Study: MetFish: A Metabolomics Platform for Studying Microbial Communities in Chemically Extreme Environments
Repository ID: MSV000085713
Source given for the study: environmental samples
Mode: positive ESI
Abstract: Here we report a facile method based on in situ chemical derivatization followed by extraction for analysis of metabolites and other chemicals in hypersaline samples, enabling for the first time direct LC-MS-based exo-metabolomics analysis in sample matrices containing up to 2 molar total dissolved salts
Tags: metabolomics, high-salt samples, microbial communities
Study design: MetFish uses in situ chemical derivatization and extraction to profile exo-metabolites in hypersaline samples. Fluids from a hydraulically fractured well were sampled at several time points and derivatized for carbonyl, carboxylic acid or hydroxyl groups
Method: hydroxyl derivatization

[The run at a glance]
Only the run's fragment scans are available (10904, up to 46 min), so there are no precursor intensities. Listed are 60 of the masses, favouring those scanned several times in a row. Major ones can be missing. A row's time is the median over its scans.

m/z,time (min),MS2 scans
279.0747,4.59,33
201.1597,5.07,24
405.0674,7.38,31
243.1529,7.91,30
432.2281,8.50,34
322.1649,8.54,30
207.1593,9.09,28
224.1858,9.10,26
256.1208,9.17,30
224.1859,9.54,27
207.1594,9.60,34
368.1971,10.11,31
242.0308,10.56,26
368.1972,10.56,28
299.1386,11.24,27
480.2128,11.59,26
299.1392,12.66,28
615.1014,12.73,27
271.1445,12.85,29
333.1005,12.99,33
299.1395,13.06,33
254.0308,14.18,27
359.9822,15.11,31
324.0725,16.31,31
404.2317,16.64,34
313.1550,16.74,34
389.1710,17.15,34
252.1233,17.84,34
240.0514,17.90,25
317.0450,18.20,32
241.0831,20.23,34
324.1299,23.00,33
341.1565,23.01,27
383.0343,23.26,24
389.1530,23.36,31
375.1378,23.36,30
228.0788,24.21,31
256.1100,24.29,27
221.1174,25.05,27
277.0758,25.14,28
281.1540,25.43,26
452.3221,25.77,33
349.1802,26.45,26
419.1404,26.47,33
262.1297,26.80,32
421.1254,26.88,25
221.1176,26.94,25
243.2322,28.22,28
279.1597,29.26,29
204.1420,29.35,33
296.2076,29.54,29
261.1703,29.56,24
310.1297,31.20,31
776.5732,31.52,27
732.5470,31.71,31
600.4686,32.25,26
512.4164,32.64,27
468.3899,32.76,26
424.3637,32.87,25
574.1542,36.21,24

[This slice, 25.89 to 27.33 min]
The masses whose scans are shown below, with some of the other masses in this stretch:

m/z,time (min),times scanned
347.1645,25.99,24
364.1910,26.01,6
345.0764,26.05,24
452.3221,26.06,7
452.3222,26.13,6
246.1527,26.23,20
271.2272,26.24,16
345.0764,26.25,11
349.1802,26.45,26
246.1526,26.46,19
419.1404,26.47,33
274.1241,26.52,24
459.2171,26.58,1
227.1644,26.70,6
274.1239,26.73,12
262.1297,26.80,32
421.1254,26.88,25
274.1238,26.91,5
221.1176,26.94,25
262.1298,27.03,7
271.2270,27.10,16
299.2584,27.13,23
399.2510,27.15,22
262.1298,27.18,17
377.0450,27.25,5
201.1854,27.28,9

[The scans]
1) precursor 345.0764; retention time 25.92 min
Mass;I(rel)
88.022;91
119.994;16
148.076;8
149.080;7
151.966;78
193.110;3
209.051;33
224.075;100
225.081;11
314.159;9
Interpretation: Ion formula probably C14H21N2O2S3+. (p = 0.53).
Assigned peaks: 224.075 = C11H14NO2S+ | 209.051 = C10H11NO2S+• | 148.076 = C9H10NO+ | 119.994 = C3H6NS2+ | 88.022 = C3H6NS+

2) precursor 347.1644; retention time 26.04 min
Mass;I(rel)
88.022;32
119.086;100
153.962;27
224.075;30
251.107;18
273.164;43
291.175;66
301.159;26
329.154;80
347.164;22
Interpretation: Ion C23H23O3+, likely [M+H]+ of C23H22O3; structure open. (p = 0.77).
Assigned peaks: 347.164 = C23H23O3+ precursor | 329.154 = C23H21O2+ | 291.175 = C21H23O+ | 273.164 = C21H21+ | 251.107 = C17H15O2+ | 119.086 = C9H11+

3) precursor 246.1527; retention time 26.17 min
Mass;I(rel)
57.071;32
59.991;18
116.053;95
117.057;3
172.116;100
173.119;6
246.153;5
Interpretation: Ion C12H24NO2S+, likely [M+H]+ of C12H23NO2S; structure open. (p = 0.98).
Possible structures for C12H23NO2S [M+H]+ (probability): CCCCN(CCCC)C(=S)C(=O)OCC (in silico) 0.12 | other 0.88
Assigned peaks: 246.153 = C12H24NO2S+ precursor | 172.116 = C9H18NS+ | 116.053 = C5H10NS+ | 59.991 = CH2NS+ | 57.071 = C4H9+

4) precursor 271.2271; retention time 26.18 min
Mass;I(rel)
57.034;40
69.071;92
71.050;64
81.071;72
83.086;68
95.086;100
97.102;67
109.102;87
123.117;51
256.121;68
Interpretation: Ion C16H31O3+, likely [M+H]+ of C16H30O3; structure open. (p = 0.91). Class: Fatty Acyls.
Assigned peaks: 123.117 = C9H15+ | 109.102 = C8H13+ | 97.102 = C7H13+ | 95.086 = C7H11+ | 83.086 = C6H11+ | 81.071 = C6H9+ | 71.050 = C4H7O+ | 69.071 = C5H9+ | 57.034 = C3H5O+

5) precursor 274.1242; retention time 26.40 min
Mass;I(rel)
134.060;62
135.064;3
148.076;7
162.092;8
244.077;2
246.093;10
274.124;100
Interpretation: Precursor loses C2H4 to 246.093. Tentative formulas, best first: C16H17FNO2+, score 0.78. The first would be C16H16FNO2 as [M+H]+. Assuming C16H17FNO2+: fragment formulas: 246.093 C14H13FNO2+, 162.092 C10H12NO+, 148.076 C9H10NO+, 134.060 C8H8NO+.

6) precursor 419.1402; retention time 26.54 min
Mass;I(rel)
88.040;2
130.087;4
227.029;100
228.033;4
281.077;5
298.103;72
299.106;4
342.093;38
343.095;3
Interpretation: Ion C16H21F6N2O4+, likely [M+NH4]+ of C16H17F6NO4; structure open. (p = 0.96).
Possible structures for C16H17F6NO4 [M+NH4]+ (probability): COC(=O)C(NC(=O)OCc1cc(C(F)(F)F)cc(C(F)(F)F)c1)C(C)C (in silico) 0.16 | CCCC(NC(=O)OCc1cc(C(F)(F)F)cc(C(F)(F)F)c1)C(=O)OC (in silico) 0.05 | other 0.79
Assigned peaks: 342.093 = C14H14F6NO2+ | 298.103 = C13H14F6N+ | 281.077 = C13H11F6+ | 227.029 = C6H6F3N2O4+ | 130.087 = C6H12NO2+

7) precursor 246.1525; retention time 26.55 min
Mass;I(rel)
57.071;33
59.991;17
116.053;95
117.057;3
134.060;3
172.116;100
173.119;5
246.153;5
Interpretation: Ion C12H24NO2S+, likely [M+H]+ of C12H23NO2S; structure open. (p = 0.98).
Possible structures for C12H23NO2S [M+H]+ (probability): CCCCN(CCCC)C(=S)C(=O)OCC (in silico) 0.12 | other 0.88
Assigned peaks: 246.153 = C12H24NO2S+ precursor | 172.116 = C9H18NS+ | 116.053 = C5H10NS+ | 59.991 = CH2NS+ | 57.071 = C4H9+

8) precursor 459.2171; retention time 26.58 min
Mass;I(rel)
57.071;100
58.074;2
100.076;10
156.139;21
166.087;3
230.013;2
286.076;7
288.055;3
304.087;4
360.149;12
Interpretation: Fragments with one fitting formula: 156.139 C9H18NO+, 100.076 C5H10NO+.

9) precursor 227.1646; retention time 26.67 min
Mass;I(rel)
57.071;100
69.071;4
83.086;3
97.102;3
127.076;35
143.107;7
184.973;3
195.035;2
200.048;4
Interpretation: Ion C13H23O3+, likely [M+H]+ of C13H22O3; structure open. (p = 0.98).
Possible structures for C13H22O3 [M+H]+ (probability): 2,2,8,8-tetramethylnonane-3,5,7-trione, CC(C)(C)C(=O)CC(=O)CC(=O)C(C)(C)C 0.30 | 4-acetyl-2,2,6,6-tetramethylheptane-3,5-dione, CC(=O)C(C(=O)C(C)(C)C)C(=O)C(C)(C)C 0.07 | other 0.63
Assigned peaks: 143.107 = C8H15O2+ | 127.076 = C7H11O2+ | 57.071 = C4H9+

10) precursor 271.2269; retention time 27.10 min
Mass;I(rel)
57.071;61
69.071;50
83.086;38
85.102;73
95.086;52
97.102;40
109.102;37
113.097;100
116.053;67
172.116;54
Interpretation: Ion C16H31O3+, likely [M+H]+ of C16H30O3; structure open. (p = 0.95).
Assigned peaks: 113.097 = C7H13O+ | 109.102 = C8H13+ | 97.102 = C7H13+ | 95.086 = C7H11+ | 85.102 = C6H13+ | 83.086 = C6H11+ | 69.071 = C5H9+ | 57.071 = C4H9+

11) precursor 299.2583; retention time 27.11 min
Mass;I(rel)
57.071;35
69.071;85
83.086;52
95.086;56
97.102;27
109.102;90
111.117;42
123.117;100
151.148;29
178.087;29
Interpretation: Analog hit: FA 18:2;O | [M+H]+ | delta +2.0157 | +H2. That gives C18H34O3 ([M+H]+). The link is tentative.
Assigned peaks: 151.148 = C11H19+ | 123.117 = C9H15+ | 111.117 = C8H15+ | 109.102 = C8H13+ | 97.102 = C7H13+ | 95.086 = C7H11+ | 83.086 = C6H11+ | 69.071 = C5H9+ | 57.071 = C4H9+

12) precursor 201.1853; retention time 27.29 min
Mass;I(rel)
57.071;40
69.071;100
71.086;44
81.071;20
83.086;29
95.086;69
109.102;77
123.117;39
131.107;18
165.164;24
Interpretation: Ion C12H25O2+, likely [M+H]+ of C12H24O2; structure open. (p = 0.95).
Assigned peaks: 165.164 = C12H21+ | 131.107 = C7H15O2+ | 123.117 = C9H15+ | 109.102 = C8H13+ | 95.086 = C7H11+ | 83.086 = C6H11+ | 81.071 = C6H9+ | 71.086 = C5H11+ | 69.071 = C5H9+ | 57.071 = C4H9+

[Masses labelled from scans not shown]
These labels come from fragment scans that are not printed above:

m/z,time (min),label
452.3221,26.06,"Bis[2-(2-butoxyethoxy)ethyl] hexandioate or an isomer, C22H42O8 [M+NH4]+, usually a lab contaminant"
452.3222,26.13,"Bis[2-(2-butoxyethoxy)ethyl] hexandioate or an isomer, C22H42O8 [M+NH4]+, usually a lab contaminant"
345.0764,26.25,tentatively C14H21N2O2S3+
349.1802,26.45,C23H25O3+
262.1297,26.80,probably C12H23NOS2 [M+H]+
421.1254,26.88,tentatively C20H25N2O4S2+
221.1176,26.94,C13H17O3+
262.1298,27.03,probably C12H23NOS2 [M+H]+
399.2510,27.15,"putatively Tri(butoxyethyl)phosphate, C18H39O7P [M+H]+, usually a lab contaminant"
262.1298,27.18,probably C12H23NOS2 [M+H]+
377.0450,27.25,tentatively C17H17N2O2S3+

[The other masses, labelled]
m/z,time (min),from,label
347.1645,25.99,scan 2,probably C23H22O3 [M+H]+
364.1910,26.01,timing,probably [M+NH4]+ of the molecule that gives 347.1645 (C23H22O3)
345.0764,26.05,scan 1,tentatively C14H21N2O2S3+
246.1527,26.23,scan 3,probably C12H23NO2S [M+H]+
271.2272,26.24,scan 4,probably C16H30O3 [M+H]+
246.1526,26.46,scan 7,probably C12H23NO2S [M+H]+
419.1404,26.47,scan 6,probably C16H17F6NO4 [M+NH4]+
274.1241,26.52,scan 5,not assigned
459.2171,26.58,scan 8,not assigned
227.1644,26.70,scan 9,probably C13H22O3 [M+H]+
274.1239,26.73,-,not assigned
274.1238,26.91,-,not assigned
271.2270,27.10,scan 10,probably C16H30O3 [M+H]+
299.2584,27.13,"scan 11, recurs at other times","probably C18H34O3 [M+H]+ (perhaps background, or a peak's tail)"
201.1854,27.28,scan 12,probably C12H24O2 [M+H]+

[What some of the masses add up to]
- At 25.99 min, 2 masses probably come from one molecule, C23H22O3: 347.1645 [M+H]+ and 364.1910 [M+NH4]+.